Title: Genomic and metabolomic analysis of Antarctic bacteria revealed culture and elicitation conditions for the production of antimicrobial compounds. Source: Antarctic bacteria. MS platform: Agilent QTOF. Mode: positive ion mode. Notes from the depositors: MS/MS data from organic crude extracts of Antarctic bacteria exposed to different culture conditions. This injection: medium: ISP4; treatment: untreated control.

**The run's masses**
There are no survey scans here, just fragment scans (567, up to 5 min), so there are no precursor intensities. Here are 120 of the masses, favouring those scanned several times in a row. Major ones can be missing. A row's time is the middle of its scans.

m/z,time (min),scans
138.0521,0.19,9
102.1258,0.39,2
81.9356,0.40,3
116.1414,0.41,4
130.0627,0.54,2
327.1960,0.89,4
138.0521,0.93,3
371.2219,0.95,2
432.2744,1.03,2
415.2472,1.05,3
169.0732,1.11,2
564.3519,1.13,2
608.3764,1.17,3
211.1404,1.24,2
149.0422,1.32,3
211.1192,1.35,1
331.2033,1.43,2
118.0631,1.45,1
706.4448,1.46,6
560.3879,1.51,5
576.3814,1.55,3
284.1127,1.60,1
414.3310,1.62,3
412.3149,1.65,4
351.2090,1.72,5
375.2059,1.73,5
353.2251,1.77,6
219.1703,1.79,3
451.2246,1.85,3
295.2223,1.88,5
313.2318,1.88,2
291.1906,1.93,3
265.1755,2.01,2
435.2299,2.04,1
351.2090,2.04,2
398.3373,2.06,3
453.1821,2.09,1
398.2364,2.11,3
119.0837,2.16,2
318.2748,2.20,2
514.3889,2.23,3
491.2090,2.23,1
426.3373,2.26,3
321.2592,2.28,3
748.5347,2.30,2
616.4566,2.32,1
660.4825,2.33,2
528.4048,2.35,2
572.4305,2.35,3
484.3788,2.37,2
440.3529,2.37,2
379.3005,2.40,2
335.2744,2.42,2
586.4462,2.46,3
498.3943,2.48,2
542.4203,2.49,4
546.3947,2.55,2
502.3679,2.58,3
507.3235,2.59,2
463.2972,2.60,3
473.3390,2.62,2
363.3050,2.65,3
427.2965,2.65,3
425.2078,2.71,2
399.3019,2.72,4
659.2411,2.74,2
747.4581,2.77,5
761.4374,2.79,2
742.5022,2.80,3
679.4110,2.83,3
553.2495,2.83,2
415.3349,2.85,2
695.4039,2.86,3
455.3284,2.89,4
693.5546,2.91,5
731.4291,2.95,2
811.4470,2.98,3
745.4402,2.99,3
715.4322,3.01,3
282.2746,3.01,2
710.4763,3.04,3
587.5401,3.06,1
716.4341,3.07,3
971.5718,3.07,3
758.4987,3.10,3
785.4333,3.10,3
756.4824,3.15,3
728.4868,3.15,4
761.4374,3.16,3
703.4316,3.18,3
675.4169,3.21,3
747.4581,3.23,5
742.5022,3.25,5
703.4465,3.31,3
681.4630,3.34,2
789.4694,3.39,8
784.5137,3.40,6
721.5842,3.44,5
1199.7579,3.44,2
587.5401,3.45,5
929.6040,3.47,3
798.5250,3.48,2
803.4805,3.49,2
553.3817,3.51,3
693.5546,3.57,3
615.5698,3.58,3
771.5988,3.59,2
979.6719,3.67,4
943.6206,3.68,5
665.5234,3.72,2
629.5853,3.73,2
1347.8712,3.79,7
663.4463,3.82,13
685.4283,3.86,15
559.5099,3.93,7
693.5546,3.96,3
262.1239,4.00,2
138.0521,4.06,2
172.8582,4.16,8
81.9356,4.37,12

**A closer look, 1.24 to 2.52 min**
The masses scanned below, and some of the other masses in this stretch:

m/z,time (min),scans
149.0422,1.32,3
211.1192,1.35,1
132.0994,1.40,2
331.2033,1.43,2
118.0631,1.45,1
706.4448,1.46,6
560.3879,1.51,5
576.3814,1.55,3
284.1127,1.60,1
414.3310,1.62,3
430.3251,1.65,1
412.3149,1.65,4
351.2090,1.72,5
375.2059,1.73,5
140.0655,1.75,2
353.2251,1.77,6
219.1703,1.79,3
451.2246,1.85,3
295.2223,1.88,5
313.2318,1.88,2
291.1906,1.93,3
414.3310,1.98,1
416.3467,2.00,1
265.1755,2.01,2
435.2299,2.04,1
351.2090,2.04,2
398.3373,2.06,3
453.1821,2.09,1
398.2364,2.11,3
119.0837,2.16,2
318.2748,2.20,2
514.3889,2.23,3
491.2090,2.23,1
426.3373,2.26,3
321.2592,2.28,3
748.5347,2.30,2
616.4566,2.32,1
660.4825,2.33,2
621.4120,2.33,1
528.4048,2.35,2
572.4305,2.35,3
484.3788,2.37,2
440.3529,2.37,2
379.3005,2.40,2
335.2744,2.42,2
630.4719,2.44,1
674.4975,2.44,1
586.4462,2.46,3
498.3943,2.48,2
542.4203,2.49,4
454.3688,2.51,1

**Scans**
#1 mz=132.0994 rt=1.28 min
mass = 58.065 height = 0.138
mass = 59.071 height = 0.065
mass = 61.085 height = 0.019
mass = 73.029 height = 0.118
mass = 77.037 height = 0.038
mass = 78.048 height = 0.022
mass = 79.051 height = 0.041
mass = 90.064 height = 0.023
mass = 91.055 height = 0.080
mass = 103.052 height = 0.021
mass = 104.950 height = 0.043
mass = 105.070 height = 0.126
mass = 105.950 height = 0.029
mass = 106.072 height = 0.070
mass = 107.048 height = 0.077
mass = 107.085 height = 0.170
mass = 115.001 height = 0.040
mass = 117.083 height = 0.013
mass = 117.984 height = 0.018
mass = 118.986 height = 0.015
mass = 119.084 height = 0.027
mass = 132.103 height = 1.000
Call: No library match. No formula scored well. Low-mass fragments fit 58.065 C3H8N+.

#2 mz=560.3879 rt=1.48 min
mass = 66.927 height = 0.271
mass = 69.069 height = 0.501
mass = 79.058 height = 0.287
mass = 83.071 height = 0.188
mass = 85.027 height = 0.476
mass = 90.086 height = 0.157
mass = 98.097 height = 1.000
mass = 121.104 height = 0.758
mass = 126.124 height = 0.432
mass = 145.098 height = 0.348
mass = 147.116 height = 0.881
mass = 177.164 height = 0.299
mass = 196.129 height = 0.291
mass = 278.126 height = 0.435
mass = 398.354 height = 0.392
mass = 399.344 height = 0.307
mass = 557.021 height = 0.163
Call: Composition C33H54NO6+; not identified further. (p = 0.95). Class: Steroids and steroid derivatives. This scan alone may not settle the call.
Ranked candidates:
- 0.11 gamma-Chaconine, CC1CCC2C(C)C3C(CC4C5CC=C6CC(OC7OC(CO)C(O)C(O)C7O)CCC6(C)C5CCC43C)N2C1 as [M+H]+
- 0.06 Capsicastrine, CC1CCC(C(C)C2C(O)CC3C4CC=C5CC(OC6OC(CO)C(O)C(O)C6O)CCC5(C)C4CCC32C)NC1 as [M+H-H2O]+
- 0.83 none of these
Assigned peaks:
- 399.344: C24H47O4+
- 177.164: C13H21+
- 147.116: C11H15+
- 98.097: C6H12N+
- 85.027: C4H5O2+
- 69.069: C5H9+

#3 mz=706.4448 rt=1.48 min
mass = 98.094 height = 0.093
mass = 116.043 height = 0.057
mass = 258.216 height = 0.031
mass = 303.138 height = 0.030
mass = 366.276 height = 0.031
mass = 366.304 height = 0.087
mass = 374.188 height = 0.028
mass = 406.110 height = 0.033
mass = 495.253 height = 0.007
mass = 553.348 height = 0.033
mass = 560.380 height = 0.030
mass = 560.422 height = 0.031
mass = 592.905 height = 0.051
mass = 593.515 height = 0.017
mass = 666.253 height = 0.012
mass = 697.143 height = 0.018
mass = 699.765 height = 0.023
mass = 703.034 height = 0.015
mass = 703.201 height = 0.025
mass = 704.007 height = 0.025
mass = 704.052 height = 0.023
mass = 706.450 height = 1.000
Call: Tentative composition C39H64NO10+. This scan alone may not settle the call.

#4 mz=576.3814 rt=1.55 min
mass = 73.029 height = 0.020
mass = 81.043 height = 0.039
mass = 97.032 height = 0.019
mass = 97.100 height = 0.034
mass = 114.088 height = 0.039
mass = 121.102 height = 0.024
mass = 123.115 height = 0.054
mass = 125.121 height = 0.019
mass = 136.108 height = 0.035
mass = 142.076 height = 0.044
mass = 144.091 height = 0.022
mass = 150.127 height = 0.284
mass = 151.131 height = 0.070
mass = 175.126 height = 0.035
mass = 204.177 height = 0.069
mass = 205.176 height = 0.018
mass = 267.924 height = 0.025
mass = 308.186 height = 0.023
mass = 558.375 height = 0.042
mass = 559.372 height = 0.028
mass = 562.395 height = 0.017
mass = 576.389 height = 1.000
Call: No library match. No formula scored well. Losses from the precursor: H2O to 558.375. Low-mass fragments fit 121.102 C9H13+, 97.100 C7H13+, 73.029 C3H5O2+.

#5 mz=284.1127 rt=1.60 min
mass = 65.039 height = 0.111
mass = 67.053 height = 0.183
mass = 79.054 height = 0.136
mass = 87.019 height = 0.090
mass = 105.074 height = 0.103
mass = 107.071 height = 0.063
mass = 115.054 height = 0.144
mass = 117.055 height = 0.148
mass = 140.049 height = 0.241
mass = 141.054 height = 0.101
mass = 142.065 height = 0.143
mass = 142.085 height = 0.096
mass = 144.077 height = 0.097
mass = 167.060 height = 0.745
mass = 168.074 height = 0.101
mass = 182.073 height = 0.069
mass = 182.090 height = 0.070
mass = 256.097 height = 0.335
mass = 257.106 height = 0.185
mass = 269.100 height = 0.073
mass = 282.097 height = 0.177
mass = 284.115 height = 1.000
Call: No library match. No formula scored well. Low-mass fragments fit 142.065 C10H8N+, 65.039 C5H5+.

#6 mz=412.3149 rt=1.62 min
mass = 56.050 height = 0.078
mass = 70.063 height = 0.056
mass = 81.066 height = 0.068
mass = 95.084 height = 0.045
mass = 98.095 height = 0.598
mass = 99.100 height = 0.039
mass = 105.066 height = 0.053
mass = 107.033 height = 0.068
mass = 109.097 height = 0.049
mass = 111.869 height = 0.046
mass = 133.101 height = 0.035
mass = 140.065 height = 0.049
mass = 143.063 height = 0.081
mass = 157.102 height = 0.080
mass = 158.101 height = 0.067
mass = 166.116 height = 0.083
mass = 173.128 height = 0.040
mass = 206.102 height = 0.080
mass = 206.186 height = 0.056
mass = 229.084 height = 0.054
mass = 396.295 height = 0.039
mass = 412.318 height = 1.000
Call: Tentative composition C27H42NO2+. This scan alone may not settle the call. (p = 0.87).
Assigned peaks:
- 412.318: C27H42NO2+ (precursor)
- 157.102: C12H13+
- 133.101: C10H13+
- 98.095: C6H12N+
- 95.084: C7H11+
- 70.063: C4H8N+
- 56.050: C3H6N+

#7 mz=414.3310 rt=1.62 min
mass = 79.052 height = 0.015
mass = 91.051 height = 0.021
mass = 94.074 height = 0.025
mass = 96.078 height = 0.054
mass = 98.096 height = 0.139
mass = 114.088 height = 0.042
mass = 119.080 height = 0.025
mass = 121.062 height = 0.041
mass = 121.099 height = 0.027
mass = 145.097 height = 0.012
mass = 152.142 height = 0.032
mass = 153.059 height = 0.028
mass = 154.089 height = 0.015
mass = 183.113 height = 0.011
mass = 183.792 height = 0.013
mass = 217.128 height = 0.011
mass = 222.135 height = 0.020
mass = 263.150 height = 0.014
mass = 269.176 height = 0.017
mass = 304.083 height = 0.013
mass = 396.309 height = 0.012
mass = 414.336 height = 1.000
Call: Tentative composition C27H44NO2+. This scan alone may not settle the call.

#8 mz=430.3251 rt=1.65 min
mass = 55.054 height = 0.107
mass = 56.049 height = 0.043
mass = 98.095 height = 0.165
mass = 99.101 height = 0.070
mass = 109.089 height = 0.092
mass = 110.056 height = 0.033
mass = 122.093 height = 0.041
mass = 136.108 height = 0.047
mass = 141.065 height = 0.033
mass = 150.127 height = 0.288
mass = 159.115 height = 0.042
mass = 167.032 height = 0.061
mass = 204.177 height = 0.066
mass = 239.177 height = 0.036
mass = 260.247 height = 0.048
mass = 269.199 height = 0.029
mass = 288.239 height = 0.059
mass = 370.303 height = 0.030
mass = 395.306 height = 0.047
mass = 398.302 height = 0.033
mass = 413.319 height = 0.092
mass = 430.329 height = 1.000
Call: Tentative composition C27H44NO3+. This scan alone may not settle the call. (p = 0.74).
Assigned peaks:
- 430.329: C27H44NO3+ (precursor)
- 398.302: C26H40NO2+
- 239.177: C18H23+
- 159.115: C12H15+
- 150.127: C10H16N+
- 98.095: C6H12N+
- 56.049: C3H6N+
- 55.054: C4H7+

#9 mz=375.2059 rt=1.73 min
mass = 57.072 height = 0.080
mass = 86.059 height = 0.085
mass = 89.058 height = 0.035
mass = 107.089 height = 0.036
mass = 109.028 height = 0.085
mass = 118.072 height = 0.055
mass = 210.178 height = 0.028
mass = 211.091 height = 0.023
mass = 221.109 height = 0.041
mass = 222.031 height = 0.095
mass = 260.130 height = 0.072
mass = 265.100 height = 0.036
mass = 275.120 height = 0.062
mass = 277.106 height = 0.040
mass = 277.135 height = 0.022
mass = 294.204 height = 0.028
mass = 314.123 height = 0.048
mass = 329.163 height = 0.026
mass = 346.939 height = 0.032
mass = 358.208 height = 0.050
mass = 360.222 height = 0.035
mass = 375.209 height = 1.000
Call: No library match. No formula scored well. Losses from the precursor: C2H6O to 329.163. Low-mass fragments fit 89.058 C4H9O2+, 86.059 C4H8NO+.

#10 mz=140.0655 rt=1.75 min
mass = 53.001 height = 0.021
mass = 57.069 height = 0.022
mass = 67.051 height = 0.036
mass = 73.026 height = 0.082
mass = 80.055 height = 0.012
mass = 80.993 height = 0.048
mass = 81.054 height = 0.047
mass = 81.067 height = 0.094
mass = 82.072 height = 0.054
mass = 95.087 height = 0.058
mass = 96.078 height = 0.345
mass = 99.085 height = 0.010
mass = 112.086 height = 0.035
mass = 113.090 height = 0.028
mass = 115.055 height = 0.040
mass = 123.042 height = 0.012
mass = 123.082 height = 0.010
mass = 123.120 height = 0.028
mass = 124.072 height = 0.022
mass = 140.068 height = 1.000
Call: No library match. No formula scored well. Losses from the precursor: C3H9N to 80.993. Low-mass fragments fit 95.087 C7H11+, 57.069 C4H9+.

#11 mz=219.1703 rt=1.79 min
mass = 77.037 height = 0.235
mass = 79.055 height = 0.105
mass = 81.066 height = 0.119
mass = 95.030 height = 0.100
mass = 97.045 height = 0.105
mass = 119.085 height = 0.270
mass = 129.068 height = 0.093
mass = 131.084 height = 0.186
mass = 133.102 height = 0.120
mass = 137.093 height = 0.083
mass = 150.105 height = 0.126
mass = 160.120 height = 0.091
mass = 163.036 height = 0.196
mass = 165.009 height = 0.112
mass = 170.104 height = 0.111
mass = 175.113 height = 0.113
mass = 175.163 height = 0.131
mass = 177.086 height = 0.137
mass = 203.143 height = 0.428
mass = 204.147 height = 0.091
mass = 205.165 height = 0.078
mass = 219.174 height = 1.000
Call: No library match. No formula scored well.

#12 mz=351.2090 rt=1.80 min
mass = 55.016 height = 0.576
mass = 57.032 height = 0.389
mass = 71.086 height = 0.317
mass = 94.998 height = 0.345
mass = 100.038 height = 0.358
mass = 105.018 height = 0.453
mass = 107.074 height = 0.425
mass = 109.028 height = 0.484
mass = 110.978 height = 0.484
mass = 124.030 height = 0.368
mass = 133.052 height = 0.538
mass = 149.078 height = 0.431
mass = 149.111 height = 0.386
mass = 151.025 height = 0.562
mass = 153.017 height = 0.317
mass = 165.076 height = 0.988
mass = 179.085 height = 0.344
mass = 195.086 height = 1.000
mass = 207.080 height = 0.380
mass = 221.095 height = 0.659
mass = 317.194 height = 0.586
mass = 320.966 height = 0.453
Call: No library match. No formula scored well. Low-mass fragments fit 105.018 C3H5O4+, 71.086 C5H11+, 57.032 C3H5O+, 55.016 C3H3O+.

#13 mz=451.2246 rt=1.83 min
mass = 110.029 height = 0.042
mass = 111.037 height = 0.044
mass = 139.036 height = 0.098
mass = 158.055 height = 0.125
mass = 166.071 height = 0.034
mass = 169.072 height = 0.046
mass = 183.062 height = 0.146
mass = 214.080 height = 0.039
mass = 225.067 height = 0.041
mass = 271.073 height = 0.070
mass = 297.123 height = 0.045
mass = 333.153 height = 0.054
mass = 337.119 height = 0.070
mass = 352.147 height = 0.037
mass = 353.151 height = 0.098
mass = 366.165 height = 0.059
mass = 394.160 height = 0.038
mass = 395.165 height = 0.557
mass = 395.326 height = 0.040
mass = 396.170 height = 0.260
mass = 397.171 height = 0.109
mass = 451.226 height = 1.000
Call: Tentative composition C22H36NaO8+. Another ion of the same compound would help confirm this. (p = 0.78).
Assigned peaks:
- 451.226: C22H36NaO8+ (precursor)
- 395.165: C18H28NaO8+
- 183.062: C7H12NaO4+
- 139.036: C5H8NaO3+

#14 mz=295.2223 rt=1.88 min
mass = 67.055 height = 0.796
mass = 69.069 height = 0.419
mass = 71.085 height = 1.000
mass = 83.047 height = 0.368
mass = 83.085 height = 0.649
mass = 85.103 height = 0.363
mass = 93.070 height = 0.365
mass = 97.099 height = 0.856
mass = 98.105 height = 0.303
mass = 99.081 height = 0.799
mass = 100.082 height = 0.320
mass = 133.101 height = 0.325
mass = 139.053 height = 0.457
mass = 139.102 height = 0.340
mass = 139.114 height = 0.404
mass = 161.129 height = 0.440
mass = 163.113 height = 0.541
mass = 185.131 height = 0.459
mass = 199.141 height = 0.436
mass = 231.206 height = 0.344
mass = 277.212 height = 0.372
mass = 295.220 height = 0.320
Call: Composition C18H31O3+; not identified further. This scan alone may not settle the call.

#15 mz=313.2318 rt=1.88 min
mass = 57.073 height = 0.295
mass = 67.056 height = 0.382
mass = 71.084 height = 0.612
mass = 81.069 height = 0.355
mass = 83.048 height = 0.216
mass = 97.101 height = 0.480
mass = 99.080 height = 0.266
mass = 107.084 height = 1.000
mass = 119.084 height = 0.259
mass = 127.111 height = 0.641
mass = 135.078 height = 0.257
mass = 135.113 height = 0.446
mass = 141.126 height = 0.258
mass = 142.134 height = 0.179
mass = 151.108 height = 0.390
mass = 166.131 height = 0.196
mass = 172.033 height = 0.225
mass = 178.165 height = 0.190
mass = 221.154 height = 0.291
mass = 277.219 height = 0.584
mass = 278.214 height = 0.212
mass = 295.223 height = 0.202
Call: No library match. No formula scored well. Losses from the precursor: H2O to 295.223. Low-mass fragments fit 97.101 C7H13+, 71.084 C5H11+.

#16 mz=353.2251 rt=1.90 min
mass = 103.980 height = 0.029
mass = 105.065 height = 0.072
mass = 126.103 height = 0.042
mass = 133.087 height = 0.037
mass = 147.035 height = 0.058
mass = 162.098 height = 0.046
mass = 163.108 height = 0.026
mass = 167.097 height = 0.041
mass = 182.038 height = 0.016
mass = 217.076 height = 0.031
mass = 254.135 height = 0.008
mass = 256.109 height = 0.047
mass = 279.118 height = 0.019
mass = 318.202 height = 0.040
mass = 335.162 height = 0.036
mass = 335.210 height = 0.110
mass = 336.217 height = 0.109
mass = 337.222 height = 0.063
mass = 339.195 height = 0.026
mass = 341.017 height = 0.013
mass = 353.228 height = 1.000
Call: Tentative composition C18H34NaO5+. This scan alone may not settle the call.

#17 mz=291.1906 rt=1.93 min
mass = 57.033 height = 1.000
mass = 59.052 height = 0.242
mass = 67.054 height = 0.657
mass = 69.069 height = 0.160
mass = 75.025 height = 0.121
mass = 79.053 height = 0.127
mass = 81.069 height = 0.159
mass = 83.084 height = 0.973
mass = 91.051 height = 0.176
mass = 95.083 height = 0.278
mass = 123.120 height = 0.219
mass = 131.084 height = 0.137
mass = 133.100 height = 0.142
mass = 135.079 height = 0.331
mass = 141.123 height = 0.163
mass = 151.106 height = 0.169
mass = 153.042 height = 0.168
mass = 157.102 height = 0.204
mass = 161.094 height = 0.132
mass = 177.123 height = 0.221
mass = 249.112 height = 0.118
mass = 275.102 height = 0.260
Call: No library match. Candidate ion formulas, none certain: C13H27N2O5+ 0.57. The first would be C13H26N2O5 as [M+H]+. If C13H27N2O5+: assigned ions: 177.123 C7H17N2O3+, 151.106 C5H15N2O3+, 135.079 C9H11O+, 133.100 C10H13+, 131.084 C10H11+, 91.051 C2H7N2O2+, 83.084 C6H11+, 81.069 C6H9+, 79.053 C6H7+, 69.069 C5H9+, 67.054 C5H7+, 57.033 C3H5O+.

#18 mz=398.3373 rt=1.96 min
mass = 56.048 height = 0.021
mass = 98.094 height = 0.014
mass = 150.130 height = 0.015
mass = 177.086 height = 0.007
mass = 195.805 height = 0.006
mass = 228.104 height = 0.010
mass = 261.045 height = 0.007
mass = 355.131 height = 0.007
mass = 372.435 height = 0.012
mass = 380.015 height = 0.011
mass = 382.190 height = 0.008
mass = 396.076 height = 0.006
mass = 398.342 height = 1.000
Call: Composition C27H44NO+; not identified further. This scan alone may not settle the call.

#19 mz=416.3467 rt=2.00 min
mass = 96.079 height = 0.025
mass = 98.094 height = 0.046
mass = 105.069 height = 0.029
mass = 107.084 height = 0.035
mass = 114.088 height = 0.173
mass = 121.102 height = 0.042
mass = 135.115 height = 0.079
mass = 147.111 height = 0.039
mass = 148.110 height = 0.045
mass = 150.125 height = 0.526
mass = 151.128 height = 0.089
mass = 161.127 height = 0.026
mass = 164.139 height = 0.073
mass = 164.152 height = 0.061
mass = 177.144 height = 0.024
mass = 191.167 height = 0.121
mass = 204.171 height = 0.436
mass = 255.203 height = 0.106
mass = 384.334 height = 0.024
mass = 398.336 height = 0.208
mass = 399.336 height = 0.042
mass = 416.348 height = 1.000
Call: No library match. No formula scored well. Losses from the precursor: H2O to 398.336. Low-mass fragments fit 147.111 C6H15N2O2+, 121.102 C9H13+.

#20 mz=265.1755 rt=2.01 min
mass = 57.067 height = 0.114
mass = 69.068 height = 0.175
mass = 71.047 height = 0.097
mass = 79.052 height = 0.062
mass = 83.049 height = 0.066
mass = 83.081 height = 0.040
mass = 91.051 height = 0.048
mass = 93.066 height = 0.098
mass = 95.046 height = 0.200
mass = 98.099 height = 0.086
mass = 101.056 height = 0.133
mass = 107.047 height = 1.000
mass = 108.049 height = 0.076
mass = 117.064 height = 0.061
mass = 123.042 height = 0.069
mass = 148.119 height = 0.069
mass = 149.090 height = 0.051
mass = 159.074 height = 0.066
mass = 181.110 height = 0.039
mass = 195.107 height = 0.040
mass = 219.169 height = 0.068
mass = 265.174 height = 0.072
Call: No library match. No formula scored well. Low-mass fragments fit 149.090 C5H13N2O3+, 117.064 C4H9N2O2+.

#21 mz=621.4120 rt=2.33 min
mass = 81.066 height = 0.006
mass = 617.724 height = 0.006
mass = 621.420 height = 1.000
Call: C30H62NaO11+; most likely C30H62O11 as [M+Na]+. No structure assigned. (p = 0.92) Class: Organooxygen compounds. Another ion of the same compound would help confirm this.

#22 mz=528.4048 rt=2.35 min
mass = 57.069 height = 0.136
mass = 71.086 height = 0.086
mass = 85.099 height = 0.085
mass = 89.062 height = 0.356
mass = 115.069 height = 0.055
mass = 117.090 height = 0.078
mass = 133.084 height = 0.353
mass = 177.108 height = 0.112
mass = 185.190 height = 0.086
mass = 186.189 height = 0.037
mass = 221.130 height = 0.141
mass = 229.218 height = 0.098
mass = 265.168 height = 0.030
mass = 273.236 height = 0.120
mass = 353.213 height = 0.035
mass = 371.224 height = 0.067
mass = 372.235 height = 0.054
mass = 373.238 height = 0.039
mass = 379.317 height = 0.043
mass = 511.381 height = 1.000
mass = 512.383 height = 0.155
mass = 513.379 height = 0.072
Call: C26H58NO9+; most likely C26H54O9 as [M+NH4]+. No structure assigned. (p = 0.92). Class: Organooxygen compounds.
Ranked candidates for C26H54O9 [M+NH4]+:
- 0.49 CCCCCCCCCCOCCOCCOCCOCCOCCOCCOCCOCCO
- 0.05 CC(C)CCCCCCCOCCOCCOCCOCCOCCOCCOCCOCCO
- 0.46 none of these
Assigned peaks:
- 511.381: C26H55O9+
- 379.317: C24H43O3+
- 371.224: C16H35O9+
- 229.218: C14H29O2+
- 221.130: C17H17+
- 185.190: C12H25O+
- 133.084: C6H13O3+
- 117.090: C6H13O2+
- 71.086: C5H11+
- 57.069: C4H9+

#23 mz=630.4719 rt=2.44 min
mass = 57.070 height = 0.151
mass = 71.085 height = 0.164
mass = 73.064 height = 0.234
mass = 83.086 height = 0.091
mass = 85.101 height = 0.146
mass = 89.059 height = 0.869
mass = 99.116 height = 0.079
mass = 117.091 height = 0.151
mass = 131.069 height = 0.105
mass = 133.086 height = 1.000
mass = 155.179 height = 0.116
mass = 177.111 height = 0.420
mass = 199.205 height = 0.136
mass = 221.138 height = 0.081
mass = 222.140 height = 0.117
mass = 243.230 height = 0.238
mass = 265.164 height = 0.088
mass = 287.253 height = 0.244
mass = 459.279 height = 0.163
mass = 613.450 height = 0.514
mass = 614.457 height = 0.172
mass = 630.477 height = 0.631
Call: C31H68NO11+; most likely C31H64O11 as [M+NH4]+. No structure assigned. (p = 0.93).
Ranked candidates for C31H64O11 [M+NH4]+:
- 0.48 CCCCCCCCCCCOCCOCCOCCOCCOCCOCCOCCOCCOCCOCCO
- 0.52 none of these
Assigned peaks:
- 630.477: C31H68NO11+ (precursor)
- 613.450: C31H65O11+
- 459.279: C20H43O11+
- 265.164: C12H25O6+
- 243.230: C15H31O2+
- 221.138: C10H21O5+
- 199.205: C13H27O+
- 177.111: C8H17O4+
- 155.179: C11H23+
- 133.086: C6H13O3+
- 131.069: C6H11O3+
- 117.091: C6H13O2+
- 99.116: C7H15+
- 89.059: C4H9O2+
- 85.101: C6H13+
- 83.086: C6H11+
- 73.064: C4H9O+
- 71.085: C5H11+
- 57.070: C4H9+

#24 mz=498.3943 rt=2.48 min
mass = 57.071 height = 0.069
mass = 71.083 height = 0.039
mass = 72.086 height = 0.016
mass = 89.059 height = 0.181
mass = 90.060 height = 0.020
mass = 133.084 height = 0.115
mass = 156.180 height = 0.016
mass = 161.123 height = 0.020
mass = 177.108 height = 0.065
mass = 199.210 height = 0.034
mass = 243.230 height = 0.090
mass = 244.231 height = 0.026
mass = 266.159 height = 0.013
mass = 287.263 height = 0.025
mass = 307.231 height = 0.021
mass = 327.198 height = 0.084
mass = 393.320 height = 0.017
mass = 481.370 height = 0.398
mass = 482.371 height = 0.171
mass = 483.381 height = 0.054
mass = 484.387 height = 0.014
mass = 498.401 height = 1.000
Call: Composition C25H56NO8+; not identified further. (p = 0.90).
Assigned peaks:
- 498.401: C25H56NO8+ (precursor)
- 481.370: C25H53O8+
- 393.320: C21H45O6+
- 327.198: C14H31O8+
- 243.230: C15H31O2+
- 133.084: C6H13O3+
- 89.059: C4H9O2+
- 57.071: C4H9+

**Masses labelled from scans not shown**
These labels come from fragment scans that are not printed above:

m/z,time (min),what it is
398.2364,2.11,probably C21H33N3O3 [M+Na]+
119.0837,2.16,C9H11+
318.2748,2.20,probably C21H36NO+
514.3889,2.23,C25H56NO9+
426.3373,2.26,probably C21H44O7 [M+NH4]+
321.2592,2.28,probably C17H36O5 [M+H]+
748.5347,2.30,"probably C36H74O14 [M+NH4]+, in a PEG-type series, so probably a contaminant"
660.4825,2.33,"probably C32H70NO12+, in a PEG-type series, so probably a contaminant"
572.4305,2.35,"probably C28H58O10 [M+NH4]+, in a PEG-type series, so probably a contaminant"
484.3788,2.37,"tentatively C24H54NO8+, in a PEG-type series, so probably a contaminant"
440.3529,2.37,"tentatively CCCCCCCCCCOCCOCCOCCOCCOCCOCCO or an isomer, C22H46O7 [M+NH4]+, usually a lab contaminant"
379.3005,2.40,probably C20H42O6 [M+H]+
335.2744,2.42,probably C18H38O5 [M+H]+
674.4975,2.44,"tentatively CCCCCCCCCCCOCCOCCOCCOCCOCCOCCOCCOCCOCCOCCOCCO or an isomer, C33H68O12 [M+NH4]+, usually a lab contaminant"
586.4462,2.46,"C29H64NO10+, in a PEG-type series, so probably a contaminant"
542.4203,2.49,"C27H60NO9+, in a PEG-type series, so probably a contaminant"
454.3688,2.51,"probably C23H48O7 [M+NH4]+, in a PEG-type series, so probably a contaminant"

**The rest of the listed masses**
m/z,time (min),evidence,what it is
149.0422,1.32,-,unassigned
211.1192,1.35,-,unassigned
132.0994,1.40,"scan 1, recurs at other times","unassigned (perhaps background, or a peak's tail)"
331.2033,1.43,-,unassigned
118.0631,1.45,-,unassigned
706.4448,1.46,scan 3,tentatively C39H64NO10+
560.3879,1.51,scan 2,probably C33H54NO6+
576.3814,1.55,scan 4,unassigned
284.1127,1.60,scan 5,unassigned
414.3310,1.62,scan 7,tentatively C27H44NO2+
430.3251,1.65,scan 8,tentatively C27H44NO3+
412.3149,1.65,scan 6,tentatively C27H42NO2+
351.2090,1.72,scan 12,unassigned
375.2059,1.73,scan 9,unassigned
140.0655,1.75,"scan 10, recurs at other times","unassigned (perhaps background, or a peak's tail)"
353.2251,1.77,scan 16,tentatively C18H34NaO5+
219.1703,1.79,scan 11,unassigned
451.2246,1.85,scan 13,tentatively C22H36NaO8+
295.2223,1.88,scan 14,probably C18H31O3+
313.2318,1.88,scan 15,unassigned
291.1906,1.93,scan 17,unassigned
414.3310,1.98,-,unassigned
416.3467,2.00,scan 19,unassigned
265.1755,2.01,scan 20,unassigned
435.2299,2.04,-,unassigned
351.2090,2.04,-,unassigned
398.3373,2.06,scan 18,probably C27H44NO+
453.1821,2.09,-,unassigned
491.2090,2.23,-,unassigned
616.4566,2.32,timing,probably [M+NH4]+ of the molecule that gives 621.4120 (C30H62O11)
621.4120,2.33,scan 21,probably C30H62O11 [M+Na]+
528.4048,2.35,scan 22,"probably C26H54O9 [M+NH4]+, in a PEG-type series, so probably a contaminant"
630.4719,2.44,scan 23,"probably C31H64O11 [M+NH4]+, in a PEG-type series, so probably a contaminant"
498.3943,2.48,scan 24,"C25H56NO8+, in a PEG-type series, so probably a contaminant"

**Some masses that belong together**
- At 2.33 min, 2 masses probably come from one molecule, C30H62O11: 621.4120 [M+Na]+ and 616.4566 [M+NH4]+.